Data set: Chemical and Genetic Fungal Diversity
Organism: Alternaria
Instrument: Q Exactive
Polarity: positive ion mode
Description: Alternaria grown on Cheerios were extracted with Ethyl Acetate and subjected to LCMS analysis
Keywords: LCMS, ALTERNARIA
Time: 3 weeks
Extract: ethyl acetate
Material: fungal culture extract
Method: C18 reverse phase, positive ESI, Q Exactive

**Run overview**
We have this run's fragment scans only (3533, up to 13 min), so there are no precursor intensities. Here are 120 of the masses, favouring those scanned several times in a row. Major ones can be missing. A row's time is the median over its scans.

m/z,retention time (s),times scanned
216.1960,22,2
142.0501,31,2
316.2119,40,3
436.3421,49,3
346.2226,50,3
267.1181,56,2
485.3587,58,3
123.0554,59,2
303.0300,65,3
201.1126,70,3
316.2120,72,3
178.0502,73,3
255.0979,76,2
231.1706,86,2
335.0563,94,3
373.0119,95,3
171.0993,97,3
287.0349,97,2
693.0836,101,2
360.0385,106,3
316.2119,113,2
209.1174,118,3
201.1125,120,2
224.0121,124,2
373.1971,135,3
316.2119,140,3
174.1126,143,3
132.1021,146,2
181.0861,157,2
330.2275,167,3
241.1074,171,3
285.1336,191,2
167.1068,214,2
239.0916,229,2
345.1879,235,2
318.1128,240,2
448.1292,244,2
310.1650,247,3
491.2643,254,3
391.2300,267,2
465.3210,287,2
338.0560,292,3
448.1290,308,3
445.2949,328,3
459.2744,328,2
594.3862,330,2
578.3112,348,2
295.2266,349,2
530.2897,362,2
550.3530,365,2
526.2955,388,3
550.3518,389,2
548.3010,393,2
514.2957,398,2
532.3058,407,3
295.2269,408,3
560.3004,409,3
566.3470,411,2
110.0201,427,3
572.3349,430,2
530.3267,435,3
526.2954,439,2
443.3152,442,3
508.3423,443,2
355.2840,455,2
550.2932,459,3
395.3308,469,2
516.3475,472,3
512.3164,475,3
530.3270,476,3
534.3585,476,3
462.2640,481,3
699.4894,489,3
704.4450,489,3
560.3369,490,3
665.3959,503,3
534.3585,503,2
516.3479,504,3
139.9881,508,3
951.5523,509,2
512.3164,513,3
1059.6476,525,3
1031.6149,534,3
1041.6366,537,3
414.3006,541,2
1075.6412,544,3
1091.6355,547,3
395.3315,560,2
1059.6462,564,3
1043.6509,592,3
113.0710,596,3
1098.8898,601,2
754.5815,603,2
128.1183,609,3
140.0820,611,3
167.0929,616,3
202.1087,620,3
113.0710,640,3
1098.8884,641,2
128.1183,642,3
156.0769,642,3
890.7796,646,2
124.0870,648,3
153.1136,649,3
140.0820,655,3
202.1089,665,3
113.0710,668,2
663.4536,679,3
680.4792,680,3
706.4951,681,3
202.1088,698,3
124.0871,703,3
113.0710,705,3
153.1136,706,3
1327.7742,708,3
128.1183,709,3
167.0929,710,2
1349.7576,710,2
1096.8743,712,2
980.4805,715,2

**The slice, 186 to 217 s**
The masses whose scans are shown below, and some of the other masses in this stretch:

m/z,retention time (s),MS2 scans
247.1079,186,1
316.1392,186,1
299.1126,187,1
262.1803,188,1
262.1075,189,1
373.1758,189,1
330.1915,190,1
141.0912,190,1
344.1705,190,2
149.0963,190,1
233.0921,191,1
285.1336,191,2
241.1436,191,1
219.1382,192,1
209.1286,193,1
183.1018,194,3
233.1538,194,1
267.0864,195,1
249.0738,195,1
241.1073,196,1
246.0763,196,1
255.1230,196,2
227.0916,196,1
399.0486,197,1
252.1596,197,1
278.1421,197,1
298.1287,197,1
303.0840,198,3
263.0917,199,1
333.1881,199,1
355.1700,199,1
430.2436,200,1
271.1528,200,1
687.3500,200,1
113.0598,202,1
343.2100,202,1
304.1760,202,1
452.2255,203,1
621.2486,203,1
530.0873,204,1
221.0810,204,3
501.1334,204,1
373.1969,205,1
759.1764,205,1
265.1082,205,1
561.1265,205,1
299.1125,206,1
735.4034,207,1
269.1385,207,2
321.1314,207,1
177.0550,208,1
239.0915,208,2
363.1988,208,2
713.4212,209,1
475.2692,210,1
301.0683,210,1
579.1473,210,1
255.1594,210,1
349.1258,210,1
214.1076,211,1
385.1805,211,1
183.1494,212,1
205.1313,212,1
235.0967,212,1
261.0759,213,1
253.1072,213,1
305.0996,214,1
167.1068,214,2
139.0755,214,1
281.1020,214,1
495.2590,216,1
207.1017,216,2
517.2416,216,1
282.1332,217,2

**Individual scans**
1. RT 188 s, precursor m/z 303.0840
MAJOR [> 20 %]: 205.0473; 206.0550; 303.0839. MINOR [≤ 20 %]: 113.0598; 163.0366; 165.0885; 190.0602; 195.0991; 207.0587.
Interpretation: C14H16NaO6+; most likely C14H16O6 as [M+Na]+. No structure assigned. Estimated probability 0.99.
Peak formulas, by exact mass:
- m/z 113.0598 C6H9O2+
- m/z 163.0366 C7H8NaO3+
- m/z 205.0473 C9H10NaO4+ loss of C5H6O2
- m/z 206.0550 C9H11NaO4+•
- m/z 303.0839 C14H16NaO6+ precursor
Ranked candidates for C14H16O6 [M+Na]+:
- COc1cc(C(C)(O)C2OC(=O)C=C2C)oc(=O)c1C (in silico) (0.14)
- COC1=CC(=O)OC2(C)C1C1C(OC)=CC(=O)OC12C (0.04)
- not listed (0.82)

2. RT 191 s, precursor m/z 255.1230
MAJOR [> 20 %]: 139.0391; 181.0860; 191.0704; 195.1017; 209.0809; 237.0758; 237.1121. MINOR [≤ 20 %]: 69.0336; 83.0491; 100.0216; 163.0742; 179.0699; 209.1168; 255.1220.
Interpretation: C13H19O5+; most likely C13H18O5 as [M+H]+. No structure assigned. Estimated probability 0.95.
Peak formulas, by exact mass:
- m/z 69.0336 C4H5O+
- m/z 83.0491 C5H7O+
- m/z 139.0391 C7H7O3+
- m/z 179.0699 C10H11O3+ loss of C3H8O2
- m/z 181.0860 C10H13O3+ loss of C3H6O2
- m/z 191.0704 C11H11O3+
- m/z 195.1017 C11H15O3+ loss of C2H4O2
- m/z 209.0809 C11H13O4+ loss of C2H6O
- m/z 209.1168 C12H17O3+ loss of CH2O2
- m/z 237.1121 C13H17O4+ loss of H2O
- m/z 255.1220 C13H19O5+ precursor

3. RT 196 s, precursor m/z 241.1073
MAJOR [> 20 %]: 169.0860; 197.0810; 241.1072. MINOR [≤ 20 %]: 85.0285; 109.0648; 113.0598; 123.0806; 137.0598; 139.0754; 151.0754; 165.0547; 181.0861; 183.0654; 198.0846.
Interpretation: C12H17O5+; most likely C12H16O5 as [M+H]+. No structure assigned. Estimated probability 0.98.
Peak formulas, by exact mass:
- m/z 85.0285 C4H5O2+
- m/z 109.0648 C7H9O+
- m/z 113.0598 C6H9O2+
- m/z 123.0806 C8H11O+
- m/z 137.0598 C8H9O2+
- m/z 139.0754 C8H11O2+
- m/z 151.0754 C9H11O2+ loss of C3H6O3
- m/z 165.0547 C9H9O3+ loss of C3H8O2
- m/z 169.0860 C9H13O3+ loss of C3H4O2
- m/z 181.0861 C10H13O3+ loss of C2H4O2
- m/z 183.0654 C9H11O4+ loss of C3H6O
- m/z 197.0810 C10H13O4+ loss of C2H4O
- m/z 241.1072 C12H17O5+ precursor

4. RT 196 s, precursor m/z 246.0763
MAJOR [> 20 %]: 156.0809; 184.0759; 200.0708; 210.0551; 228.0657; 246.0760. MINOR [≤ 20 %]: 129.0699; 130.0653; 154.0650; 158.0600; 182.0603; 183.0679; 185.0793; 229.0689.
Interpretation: Formula only (level 4): C13H11NO4, [M+H]+.
Peak formulas, by exact mass:
- m/z 129.0699 C10H9+
- m/z 156.0809 C11H10N+ loss of C2H2O4
- m/z 182.0603 C12H8NO+ loss of CH2O2 + H2O
- m/z 184.0759 C12H10NO+ loss of CH2O3
- m/z 200.0708 C12H10NO2+ loss of CH2O2
- m/z 210.0551 C13H8NO2+ loss of 2 H2O
- m/z 228.0657 C13H10NO3+ loss of H2O
- m/z 246.0760 C13H12NO4+ precursor

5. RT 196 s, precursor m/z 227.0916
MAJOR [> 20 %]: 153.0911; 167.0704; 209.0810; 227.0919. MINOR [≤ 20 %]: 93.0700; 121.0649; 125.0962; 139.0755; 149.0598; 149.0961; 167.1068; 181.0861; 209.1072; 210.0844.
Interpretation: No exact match. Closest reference: 3-(4-methoxy-6-oxopyran-2-yl)butanoic acid, COc1cc(C(C)CC(=O)O)oc(=O)c1 ([M+H]+ 213.0757), shifted by +14.0157 (+CH2). Likely C11H14O5, observed as [M+H]+. Treat the relationship as a lead only.
Peak formulas, by exact mass:
- m/z 93.0700 C7H9+
- m/z 121.0649 C8H9O+
- m/z 125.0962 C8H13O+
- m/z 139.0755 C8H11O2+ loss of C3H4O3
- m/z 149.0598 C9H9O2+ loss of C2H6O3
- m/z 153.0911 C9H13O2+ loss of C2H2O3
- m/z 167.0704 C9H11O3+ loss of C2H4O2
- m/z 181.0861 C10H13O3+ loss of CH2O2
- m/z 209.0810 C11H13O4+ loss of H2O
- m/z 227.0919 C11H15O5+ precursor

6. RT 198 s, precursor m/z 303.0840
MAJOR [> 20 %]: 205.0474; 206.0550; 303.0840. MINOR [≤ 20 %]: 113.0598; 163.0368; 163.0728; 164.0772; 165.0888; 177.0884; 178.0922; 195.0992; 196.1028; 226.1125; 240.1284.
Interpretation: C14H16NaO6+; most likely C14H16O6 as [M+Na]+. No structure assigned. Estimated probability 0.99.
Peak formulas, by exact mass:
- m/z 113.0598 C6H9O2+
- m/z 163.0368 C7H8NaO3+
- m/z 163.0728 C8H12NaO2+
- m/z 205.0474 C9H10NaO4+ loss of C5H6O2
- m/z 206.0550 C9H11NaO4+•
- m/z 303.0840 C14H16NaO6+ precursor

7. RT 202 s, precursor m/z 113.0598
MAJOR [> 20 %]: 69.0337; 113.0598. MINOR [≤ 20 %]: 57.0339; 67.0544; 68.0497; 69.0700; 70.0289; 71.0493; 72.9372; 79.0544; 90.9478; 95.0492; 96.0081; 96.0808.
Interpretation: Composition C6H9O2+; not identified further. Estimated probability 1.00.
Peak formulas, by exact mass:
- m/z 57.0339 C3H5O+ loss of C3H4O
- m/z 67.0544 C5H7+ loss of CH2O2
- m/z 69.0337 C4H5O+ loss of C2H4O
- m/z 69.0700 C5H9+ loss of CO2
- m/z 71.0493 C4H7O+ loss of C2H2O
- m/z 95.0492 C6H7O+ loss of H2O
- m/z 113.0598 C6H9O2+ precursor
Ranked candidates for C6H10O3 [M+H-H2O]+:
- (Hydroxyethyl)methacrylate, C=C(C)C(=O)OCCO (0.38)
- not listed (0.62)

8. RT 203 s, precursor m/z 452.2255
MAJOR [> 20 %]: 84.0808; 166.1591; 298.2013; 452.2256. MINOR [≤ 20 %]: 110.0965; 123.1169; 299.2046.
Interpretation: [M+Na]+ of C21H35NO8; best candidate, uncertain: COC(=O)CCC(=O)OCCN1C(C)(C)CC(OC(=O)CCC(=O)OC)CC1(C)C. Estimated probability 0.52.
Peak formulas, by exact mass:
- m/z 84.0808 C5H10N+
- m/z 110.0965 C7H12N+
- m/z 123.1169 C9H15+
- m/z 166.1591 C11H20N+
- m/z 298.2013 C16H28NO4+
- m/z 452.2256 C21H35NNaO8+ precursor
Ranked candidates for C21H35NO8 [M+Na]+:
- COC(=O)CCC(=O)OCCN1C(C)(C)CC(OC(=O)CCC(=O)OC)CC1(C)C (0.52)
- not listed (0.48)

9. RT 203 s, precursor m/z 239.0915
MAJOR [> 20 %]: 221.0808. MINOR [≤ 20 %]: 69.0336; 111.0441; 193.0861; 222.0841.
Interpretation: C12H15O5+; most likely C12H14O5 as [M+H]+. No structure assigned. Estimated probability 0.91.
Peak formulas, by exact mass:
- m/z 69.0336 C4H5O+
- m/z 111.0441 C6H7O2+
- m/z 221.0808 C12H13O4+ loss of H2O
Ranked candidates for C12H14O5 [M+H]+:
- Radicinol, CC=Cc1cc2c(c(=O)o1)C(O)C(O)C(C)O2 (0.20)
- CC=Cc1cc2c(c(=O)o1)C(O)C(C(C)O)O2 (0.13)
- not listed (0.67)

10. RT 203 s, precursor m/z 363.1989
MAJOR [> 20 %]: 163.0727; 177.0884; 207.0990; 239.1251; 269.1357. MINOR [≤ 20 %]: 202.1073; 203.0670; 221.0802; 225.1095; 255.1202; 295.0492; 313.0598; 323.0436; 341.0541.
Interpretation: C13H27N6O6+; most likely C13H26N6O6 as [M+H]+. No structure assigned. Estimated probability 0.90.
Peak formulas, by exact mass:
- m/z 163.0727 C6H7N6+
- m/z 177.0884 C7H9N6+
- m/z 202.1073 C9H16NO4+
- m/z 203.0670 C7H11N2O5+
- m/z 269.1357 C10H17N6O3+
Ranked candidates for C13H26N6O6 [M+H]+:
- COCN(CO)c1nc(N(CO)COC)nc(N(COC)COC)n1 (0.46)
- COCN(COC)c1nc(N(CO)CO)nc(N(COC)COC)n1 (0.23)
- not listed (0.31)

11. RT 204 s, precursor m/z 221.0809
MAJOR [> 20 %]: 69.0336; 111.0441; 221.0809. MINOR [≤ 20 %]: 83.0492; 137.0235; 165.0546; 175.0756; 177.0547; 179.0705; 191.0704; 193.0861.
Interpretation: Composition C12H13O4+; not identified further. Estimated probability 0.99.
Peak formulas, by exact mass:
- m/z 69.0336 C4H5O+
- m/z 83.0492 C5H7O+
- m/z 111.0441 C6H7O2+
- m/z 137.0235 C7H5O3+ loss of C5H8O
- m/z 165.0546 C9H9O3+ loss of C3H4O
- m/z 177.0547 C10H9O3+ loss of C2H4O
- m/z 191.0704 C11H11O3+ loss of CH2O
- m/z 193.0861 C11H13O3+ loss of CO
- m/z 221.0809 C12H13O4+ precursor

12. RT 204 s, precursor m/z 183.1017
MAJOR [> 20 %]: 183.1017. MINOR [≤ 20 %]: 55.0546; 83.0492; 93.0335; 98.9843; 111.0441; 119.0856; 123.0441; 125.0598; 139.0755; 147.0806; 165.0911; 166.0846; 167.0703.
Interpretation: Composition C10H15O3+; not identified further. Estimated probability 1.00.
Peak formulas, by exact mass:
- m/z 55.0546 C4H7+
- m/z 83.0492 C5H7O+
- m/z 93.0335 C6H5O+ loss of C4H10O2
- m/z 111.0441 C6H7O2+ loss of C4H8O
- m/z 119.0856 C9H11+ loss of CH2O2 + H2O
- m/z 123.0441 C7H7O2+ loss of C3H8O
- m/z 125.0598 C7H9O2+ loss of C3H6O
- m/z 139.0755 C8H11O2+ loss of C2H4O
- m/z 147.0806 C10H11O+ loss of 2 H2O
- m/z 165.0911 C10H13O2+ loss of H2O
- m/z 167.0703 C9H11O3+ loss of CH4
- m/z 183.1017 C10H15O3+ precursor

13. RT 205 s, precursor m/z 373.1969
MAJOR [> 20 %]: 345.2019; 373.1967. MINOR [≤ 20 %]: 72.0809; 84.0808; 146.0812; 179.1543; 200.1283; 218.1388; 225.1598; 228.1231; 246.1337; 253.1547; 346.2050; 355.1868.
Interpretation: C17H29N2O7+; most likely C17H28N2O7 as [M+H]+. No structure assigned. Estimated probability 0.84.
Peak formulas, by exact mass:
- m/z 72.0809 C4H10N+
- m/z 84.0808 C5H10N+
- m/z 146.0812 C6H12NO3+
- m/z 179.1543 C11H19N2+
- m/z 200.1283 C10H18NO3+
- m/z 218.1388 C10H20NO4+
- m/z 225.1598 C12H21N2O2+
- m/z 228.1231 C11H18NO4+
- m/z 246.1337 C11H20NO5+
- m/z 253.1547 C13H21N2O3+
- m/z 345.2019 C16H29N2O6+ loss of CO
- m/z 355.1868 C17H27N2O6+ loss of H2O
- m/z 373.1967 C17H29N2O7+ precursor

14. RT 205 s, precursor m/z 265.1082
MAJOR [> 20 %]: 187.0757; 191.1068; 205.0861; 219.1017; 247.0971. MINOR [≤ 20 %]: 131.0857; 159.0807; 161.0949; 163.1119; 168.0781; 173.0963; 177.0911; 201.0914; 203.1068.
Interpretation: C14H17O5+; most likely C14H16O5 as [M+H]+. No structure assigned. Estimated probability 0.73.
Peak formulas, by exact mass:
- m/z 131.0857 C10H11+
- m/z 159.0807 C11H11O+
- m/z 163.1119 C11H15O+
- m/z 168.0781 C9H12O3+•
- m/z 173.0963 C12H13O+ loss of C2H4O4
- m/z 177.0911 C11H13O2+ loss of C3H4O3
- m/z 187.0757 C12H11O2+ loss of C2H6O3
- m/z 191.1068 C12H15O2+ loss of C2H2O3
- m/z 201.0914 C13H13O2+ loss of CH2O2 + H2O
- m/z 203.1068 C13H15O2+ loss of CH2O3
- m/z 205.0861 C12H13O3+ loss of C2H4O2
- m/z 219.1017 C13H15O3+ loss of CH2O2
- m/z 247.0971 C14H15O4+ loss of H2O

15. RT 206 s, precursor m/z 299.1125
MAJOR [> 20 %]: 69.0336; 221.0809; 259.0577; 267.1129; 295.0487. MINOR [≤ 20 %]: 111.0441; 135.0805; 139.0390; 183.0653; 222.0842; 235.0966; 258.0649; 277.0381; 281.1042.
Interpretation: Best ion formula, uncertain: C14H19O7+. Much of the strong signal is not assigned to this ion.

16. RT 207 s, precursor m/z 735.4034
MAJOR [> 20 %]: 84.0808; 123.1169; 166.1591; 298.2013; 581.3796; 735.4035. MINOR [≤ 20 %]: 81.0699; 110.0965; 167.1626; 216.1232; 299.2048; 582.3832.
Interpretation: Small ions: 166.1591 C11H20N+, 123.1169 C9H15+, 110.0965 C7H12N+, 84.0808 C5H10N+.

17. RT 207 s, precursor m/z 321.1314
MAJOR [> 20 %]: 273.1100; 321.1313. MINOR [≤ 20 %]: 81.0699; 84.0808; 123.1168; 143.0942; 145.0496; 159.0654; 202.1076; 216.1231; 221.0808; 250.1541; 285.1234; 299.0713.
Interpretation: Small ions: 159.0654 C7H11O4+, 145.0496 C6H9O4+, 123.1168 C9H15+, 84.0808 C5H10N+, 81.0699 C6H9+.

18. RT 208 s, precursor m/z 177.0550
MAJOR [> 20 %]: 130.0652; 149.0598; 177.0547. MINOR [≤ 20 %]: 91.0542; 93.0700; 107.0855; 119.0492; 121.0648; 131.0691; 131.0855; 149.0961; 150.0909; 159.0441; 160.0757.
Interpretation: Best ion formula, uncertain: C10H9O3+. Estimated probability 0.59.
Peak formulas, by exact mass:
- m/z 91.0542 C7H7+ loss of C3H2O3
- m/z 93.0700 C7H9+ loss of C3O3
- m/z 119.0492 C8H7O+ loss of C2H2O2
- m/z 121.0648 C8H9O+ loss of C2O2
- m/z 149.0598 C9H9O2+ loss of CO
- m/z 159.0441 C10H7O2+ loss of H2O
- m/z 177.0547 C10H9O3+ precursor

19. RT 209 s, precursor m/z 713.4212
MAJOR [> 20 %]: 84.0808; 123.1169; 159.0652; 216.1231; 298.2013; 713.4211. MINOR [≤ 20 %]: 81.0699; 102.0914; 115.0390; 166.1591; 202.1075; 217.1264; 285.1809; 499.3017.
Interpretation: Best ion formula, uncertain: C36H61N2O12+. Estimated probability 0.67.
Peak formulas, by exact mass:
- m/z 81.0699 C6H9+
- m/z 84.0808 C5H10N+
- m/z 102.0914 C5H12NO+
- m/z 115.0390 C5H7O3+
- m/z 123.1169 C9H15+
- m/z 159.0652 C7H11O4+
- m/z 166.1591 C11H20N+
- m/z 202.1075 C9H16NO4+
- m/z 216.1231 C10H18NO4+
- m/z 285.1809 C14H25N2O4+
- m/z 298.2013 C16H28NO4+
- m/z 499.3017 C25H43N2O8+
- m/z 713.4211 C36H61N2O12+ precursor

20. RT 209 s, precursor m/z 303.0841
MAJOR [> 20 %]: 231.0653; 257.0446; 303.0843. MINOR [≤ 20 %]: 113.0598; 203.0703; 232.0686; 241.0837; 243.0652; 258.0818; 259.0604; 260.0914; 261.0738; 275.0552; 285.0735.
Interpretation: C14H16NaO6+; most likely C14H16O6 as [M+Na]+. No structure assigned. Estimated probability 0.99.
Peak formulas, by exact mass:
- m/z 113.0598 C6H9O2+
- m/z 203.0703 C12H11O3+
- m/z 231.0653 C13H11O4+
- m/z 241.0837 C13H14NaO3+ loss of CH2O3
- m/z 243.0652 C14H11O4+
- m/z 261.0738 C12H14NaO5+ loss of C2H2O
- m/z 285.0735 C14H14NaO5+ loss of H2O
- m/z 303.0843 C14H16NaO6+ precursor

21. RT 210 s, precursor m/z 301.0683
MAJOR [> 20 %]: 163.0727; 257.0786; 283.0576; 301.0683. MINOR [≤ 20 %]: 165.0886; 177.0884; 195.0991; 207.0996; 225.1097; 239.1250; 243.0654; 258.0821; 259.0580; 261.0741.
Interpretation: C14H14NaO6+; most likely C14H14O6 as [M+Na]+. No structure assigned.

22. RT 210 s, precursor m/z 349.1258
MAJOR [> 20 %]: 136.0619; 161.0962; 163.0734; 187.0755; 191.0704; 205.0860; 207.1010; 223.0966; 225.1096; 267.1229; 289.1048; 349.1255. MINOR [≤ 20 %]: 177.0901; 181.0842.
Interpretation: C16H22NaO7+; most likely C16H22O7 as [M+Na]+. No structure assigned. Estimated probability 0.98.
Peak formulas, by exact mass:
- m/z 161.0962 C11H13O+
- m/z 163.0734 C8H12NaO2+
- m/z 181.0842 C8H14NaO3+
- m/z 187.0755 C12H11O2+
- m/z 191.0704 C11H11O3+
- m/z 205.0860 C12H13O3+
- m/z 207.1010 C12H15O3+
- m/z 223.0966 C12H15O4+
- m/z 225.1096 C10H18NaO4+
- m/z 267.1229 C14H19O5+ loss of C2H3NaO2
- m/z 289.1048 C14H18NaO5+ loss of C2H4O2
- m/z 349.1255 C16H22NaO7+ precursor

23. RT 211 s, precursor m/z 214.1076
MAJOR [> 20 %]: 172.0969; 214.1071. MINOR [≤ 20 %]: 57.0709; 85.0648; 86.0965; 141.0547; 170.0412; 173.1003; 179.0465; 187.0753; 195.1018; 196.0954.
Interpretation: Composition C10H16NO4+; not identified further. Estimated probability 1.00.
Peak formulas, by exact mass:
- m/z 57.0709 C4H9+
- m/z 85.0648 C5H9O+
- m/z 86.0965 C5H12N+
- m/z 141.0547 C7H9O3+ loss of C3H7NO
- m/z 172.0969 C8H14NO3+ loss of C2H2O
- m/z 214.1071 C10H16NO4+ precursor

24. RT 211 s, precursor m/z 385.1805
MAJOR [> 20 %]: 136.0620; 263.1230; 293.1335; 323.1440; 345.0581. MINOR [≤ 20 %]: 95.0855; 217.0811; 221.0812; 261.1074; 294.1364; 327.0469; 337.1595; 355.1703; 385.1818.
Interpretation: Appears at about the same time as scan 10, and together they fit one molecule, C13H26N6O6, as [M+H]+ there and [M+Na]+ here. So this ion is probably C13H26N6NaO6+.
Peak formulas, by exact mass:
- m/z 136.0620 C5H6N5+
- m/z 261.1074 C10H17N2O6+
- m/z 293.1335 C10H18N6NaO3+ loss of C3H8O3
- m/z 323.1440 C11H20N6NaO4+ loss of C2H6O2
- m/z 337.1595 C12H22N6NaO4+ loss of CH4O2
- m/z 355.1703 C12H24N6NaO5+ loss of CH2O
- m/z 385.1818 C13H26N6NaO6+ precursor
Ranked candidates for C13H26N6O6 [M+Na]+:
- COCN(CO)c1nc(N(CO)COC)nc(N(COC)COC)n1 (0.53)
- COCN(COC)c1nc(N(CO)CO)nc(N(COC)COC)n1 (0.10)
- not listed (0.37)

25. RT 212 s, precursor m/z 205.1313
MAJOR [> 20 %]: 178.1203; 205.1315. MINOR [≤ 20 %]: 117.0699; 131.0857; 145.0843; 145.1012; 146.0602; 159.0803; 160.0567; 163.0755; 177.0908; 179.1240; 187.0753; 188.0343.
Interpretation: Best ion formula, uncertain: C10H18N2NaO+. Estimated probability 0.73.
Peak formulas, by exact mass:
- m/z 117.0699 C9H9+
- m/z 131.0857 C10H11+
- m/z 178.1203 C9H17NNaO+ loss of HCN
- m/z 205.1315 C10H18N2NaO+ precursor

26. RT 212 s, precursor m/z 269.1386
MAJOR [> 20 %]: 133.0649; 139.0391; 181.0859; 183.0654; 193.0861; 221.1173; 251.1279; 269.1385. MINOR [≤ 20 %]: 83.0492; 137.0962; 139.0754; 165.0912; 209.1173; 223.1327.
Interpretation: Composition C14H21O5+; not identified further. May be an in-source fragment. Estimated probability 1.00.
Peak formulas, by exact mass:
- m/z 83.0492 C5H7O+
- m/z 133.0649 C9H9O+
- m/z 137.0962 C9H13O+
- m/z 139.0391 C7H7O3+
- m/z 139.0754 C8H11O2+
- m/z 165.0912 C10H13O2+
- m/z 181.0859 C10H13O3+ loss of C4H8O2
- m/z 183.0654 C9H11O4+ loss of C5H10O
- m/z 193.0861 C11H13O3+ loss of C3H8O2
- m/z 209.1173 C12H17O3+ loss of C2H4O2
- m/z 221.1173 C13H17O3+ loss of CH4O2
- m/z 223.1327 C13H19O3+ loss of CH2O2
- m/z 251.1279 C14H19O4+ loss of H2O
- m/z 269.1385 C14H21O5+ precursor

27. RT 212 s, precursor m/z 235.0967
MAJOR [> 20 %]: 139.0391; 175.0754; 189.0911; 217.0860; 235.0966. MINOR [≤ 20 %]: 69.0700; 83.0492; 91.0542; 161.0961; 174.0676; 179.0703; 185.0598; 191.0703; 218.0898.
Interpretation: Composition C13H15O4+; not identified further. Estimated probability 1.00.
Peak formulas, by exact mass:
- m/z 69.0700 C5H9+
- m/z 83.0492 C5H7O+
- m/z 91.0542 C7H7+
- m/z 139.0391 C7H7O3+ loss of C6H8O
- m/z 161.0961 C11H13O+ loss of C2H2O3
- m/z 175.0754 C11H11O2+ loss of C2H4O2
- m/z 179.0703 C10H11O3+ loss of C3H4O
- m/z 185.0598 C12H9O2+
- m/z 189.0911 C12H13O2+ loss of CH2O2
- m/z 191.0703 C11H11O3+ loss of C2H4O
- m/z 217.0860 C13H13O3+ loss of H2O
- m/z 235.0966 C13H15O4+ precursor

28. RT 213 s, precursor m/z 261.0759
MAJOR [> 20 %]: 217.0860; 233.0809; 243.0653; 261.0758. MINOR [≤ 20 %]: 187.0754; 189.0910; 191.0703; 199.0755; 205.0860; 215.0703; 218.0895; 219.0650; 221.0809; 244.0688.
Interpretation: Composition C14H13O5+; not identified further. Estimated probability 1.00.
Peak formulas, by exact mass:
- m/z 187.0754 C12H11O2+ loss of C2H2O3
- m/z 189.0910 C12H13O2+ loss of C2O3
- m/z 191.0703 C11H11O3+ loss of C3H2O2
- m/z 199.0755 C13H11O2+ loss of CH2O3
- m/z 205.0860 C12H13O3+ loss of C2O2
- m/z 215.0703 C13H11O3+ loss of CH2O2
- m/z 217.0860 C13H13O3+ loss of CO2
- m/z 219.0650 C12H11O4+ loss of C2H2O
- m/z 233.0809 C13H13O4+ loss of CO
- m/z 243.0653 C14H11O4+ loss of H2O
- m/z 261.0758 C14H13O5+ precursor

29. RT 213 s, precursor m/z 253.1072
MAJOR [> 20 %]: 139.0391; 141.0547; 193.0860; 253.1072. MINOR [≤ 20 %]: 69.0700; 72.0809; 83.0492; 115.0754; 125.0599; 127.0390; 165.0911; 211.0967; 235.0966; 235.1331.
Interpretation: Composition C13H17O5+; not identified further. Estimated probability 1.00.
Peak formulas, by exact mass:
- m/z 69.0700 C5H9+
- m/z 83.0492 C5H7O+
- m/z 115.0754 C6H11O2+
- m/z 125.0599 C7H9O2+
- m/z 127.0390 C6H7O3+
- m/z 139.0391 C7H7O3+
- m/z 141.0547 C7H9O3+
- m/z 165.0911 C10H13O2+ loss of C3H4O3
- m/z 193.0860 C11H13O3+ loss of C2H4O2
- m/z 211.0967 C11H15O4+ loss of C2H2O
- m/z 235.0966 C13H15O4+ loss of H2O
- m/z 253.1072 C13H17O5+ precursor

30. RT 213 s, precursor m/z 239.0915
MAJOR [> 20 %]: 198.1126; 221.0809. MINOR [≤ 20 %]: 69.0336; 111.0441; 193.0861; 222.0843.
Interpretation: C12H15O5+; most likely C12H14O5 as [M+H]+. No structure assigned. Estimated probability 0.97.
Peak formulas, by exact mass:
- m/z 69.0336 C4H5O+
- m/z 111.0441 C6H7O2+
- m/z 221.0809 C12H13O4+ loss of H2O
Ranked candidates for C12H14O5 [M+H]+:
- Radicinol, CC=Cc1cc2c(c(=O)o1)C(O)C(O)C(C)O2 (0.20)
- CC=Cc1cc2c(c(=O)o1)C(O)C(C(C)O)O2 (0.13)
- not listed (0.67)

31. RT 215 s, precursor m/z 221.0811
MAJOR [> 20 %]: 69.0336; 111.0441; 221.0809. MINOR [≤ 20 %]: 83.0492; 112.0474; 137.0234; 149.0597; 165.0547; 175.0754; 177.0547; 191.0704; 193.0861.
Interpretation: Composition C12H13O4+; not identified further. Estimated probability 0.99.
Peak formulas, by exact mass:
- m/z 69.0336 C4H5O+
- m/z 83.0492 C5H7O+
- m/z 111.0441 C6H7O2+
- m/z 137.0234 C7H5O3+ loss of C5H8O
- m/z 165.0547 C9H9O3+ loss of C3H4O
- m/z 177.0547 C10H9O3+ loss of C2H4O
- m/z 191.0704 C11H11O3+ loss of CH2O
- m/z 193.0861 C11H13O3+ loss of CO
- m/z 221.0809 C12H13O4+ precursor

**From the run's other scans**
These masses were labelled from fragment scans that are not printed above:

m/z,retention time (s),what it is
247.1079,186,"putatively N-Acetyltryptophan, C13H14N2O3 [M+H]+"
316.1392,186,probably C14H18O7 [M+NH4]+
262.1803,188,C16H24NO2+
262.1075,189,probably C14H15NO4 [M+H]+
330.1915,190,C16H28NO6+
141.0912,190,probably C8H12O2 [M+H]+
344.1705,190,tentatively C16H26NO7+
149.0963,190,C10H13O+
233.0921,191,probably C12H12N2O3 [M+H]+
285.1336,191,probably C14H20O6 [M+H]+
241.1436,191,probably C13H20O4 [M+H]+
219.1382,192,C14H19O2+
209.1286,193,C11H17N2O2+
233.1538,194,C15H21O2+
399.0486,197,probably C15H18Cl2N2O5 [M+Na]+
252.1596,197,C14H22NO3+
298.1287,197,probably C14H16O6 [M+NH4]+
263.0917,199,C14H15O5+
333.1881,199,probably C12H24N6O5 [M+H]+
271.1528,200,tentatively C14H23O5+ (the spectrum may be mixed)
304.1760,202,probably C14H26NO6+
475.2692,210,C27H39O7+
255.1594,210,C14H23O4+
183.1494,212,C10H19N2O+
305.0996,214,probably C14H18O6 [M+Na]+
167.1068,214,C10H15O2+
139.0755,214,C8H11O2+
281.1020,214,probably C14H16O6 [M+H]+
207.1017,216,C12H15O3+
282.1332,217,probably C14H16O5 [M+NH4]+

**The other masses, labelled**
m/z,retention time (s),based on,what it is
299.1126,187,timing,probably [M+H]+ of the molecule that gives 316.1392 (C14H18O7)
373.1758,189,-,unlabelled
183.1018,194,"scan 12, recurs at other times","C10H15O3+ (perhaps background, or a peak's tail)"
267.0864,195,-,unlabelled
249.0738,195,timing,probably [M+Na]+ of the molecule that gives 227.0916 (C11H14O5)
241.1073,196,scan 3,probably C12H16O5 [M+H]+
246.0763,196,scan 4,probably C13H11NO4 [M+H]+
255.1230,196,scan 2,probably C13H18O5 [M+H]+
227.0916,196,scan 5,probably C11H14O5 [M+H]+
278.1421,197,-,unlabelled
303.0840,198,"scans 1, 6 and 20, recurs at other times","probably C14H16O6 [M+Na]+ (perhaps background, or a peak's tail)"
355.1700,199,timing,probably [M+Na]+ of the molecule that gives 333.1881 (C12H24N6O5)
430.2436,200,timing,"probably [M+H]+ of the molecule that gives 452.2255 (C21H35NO8), usually a lab contaminant"
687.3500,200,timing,probably [2M+Na]+ of the molecule that gives 333.1881 (C12H24N6O5)
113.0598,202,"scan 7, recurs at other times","C6H9O2+ (perhaps background, or a peak's tail)"
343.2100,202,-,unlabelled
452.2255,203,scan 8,"tentatively COC(=O)CCC(=O)OCCN1C(C)(C)CC(OC(=O)CCC(=O)OC)CC1(C)C, C21H35NO8 [M+Na]+, usually a lab contaminant"
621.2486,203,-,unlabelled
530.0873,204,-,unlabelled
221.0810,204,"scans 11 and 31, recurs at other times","C12H13O4+ (perhaps background, or a peak's tail)"
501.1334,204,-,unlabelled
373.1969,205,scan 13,probably C17H28N2O7 [M+H]+
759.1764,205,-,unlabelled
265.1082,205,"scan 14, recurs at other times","probably C14H16O5 [M+H]+ (perhaps background, or a peak's tail)"
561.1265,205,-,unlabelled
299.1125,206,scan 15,tentatively C14H19O7+ (the spectrum may be mixed)
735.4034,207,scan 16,unlabelled
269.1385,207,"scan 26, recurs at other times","C14H21O5+ (perhaps background, or a peak's tail)"
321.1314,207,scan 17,unlabelled
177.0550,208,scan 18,tentatively C10H9O3+
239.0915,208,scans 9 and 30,probably C12H14O5 [M+H]+
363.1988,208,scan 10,probably C13H26N6O6 [M+H]+
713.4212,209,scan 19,tentatively C36H61N2O12+
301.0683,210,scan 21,probably C14H14O6 [M+Na]+
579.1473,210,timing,probably [2M+Na]+ of the molecule that gives 301.0683 (C14H14O6)
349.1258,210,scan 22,probably C16H22O7 [M+Na]+
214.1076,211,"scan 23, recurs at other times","C10H16NO4+ (perhaps background, or a peak's tail)"
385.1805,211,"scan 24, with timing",probably [M+Na]+ of the molecule that gives 363.1988 (C13H26N6O6)
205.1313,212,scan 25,tentatively C10H18N2NaO+
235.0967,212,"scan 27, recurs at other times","C13H15O4+ (perhaps background, or a peak's tail)"
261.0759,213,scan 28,C14H13O5+
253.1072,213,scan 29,C13H17O5+
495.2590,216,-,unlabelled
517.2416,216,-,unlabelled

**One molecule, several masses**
- At 186 s, 2 masses probably come from one molecule, C14H18O7: 316.1392 [M+NH4]+ and 299.1126 [M+H]+.
- At 196 s, 2 masses probably come from one molecule, C11H14O5: 227.0916 [M+H]+ and 249.0738 [M+Na]+.
- At 199 s, 3 masses probably come from one molecule, C12H24N6O5: 333.1881 [M+H]+, 355.1700 [M+Na]+ and 687.3500 [2M+Na]+.
- At 203 s, 2 masses probably come from one molecule, tentatively COC(=O)CCC(=O)OCCN1C(C)(C)CC(OC(=O)CCC(=O)OC)CC1(C)C (C21H35NO8), usually a lab contaminant: 452.2255 [M+Na]+ and 430.2436 [M+H]+.
- At 208 s, 2 masses probably come from one molecule, C13H26N6O6: 363.1988 [M+H]+ and 385.1805 [M+Na]+.
- At 210 s, 2 masses probably come from one molecule, C14H14O6: 301.0683 [M+Na]+ and 579.1473 [2M+Na]+.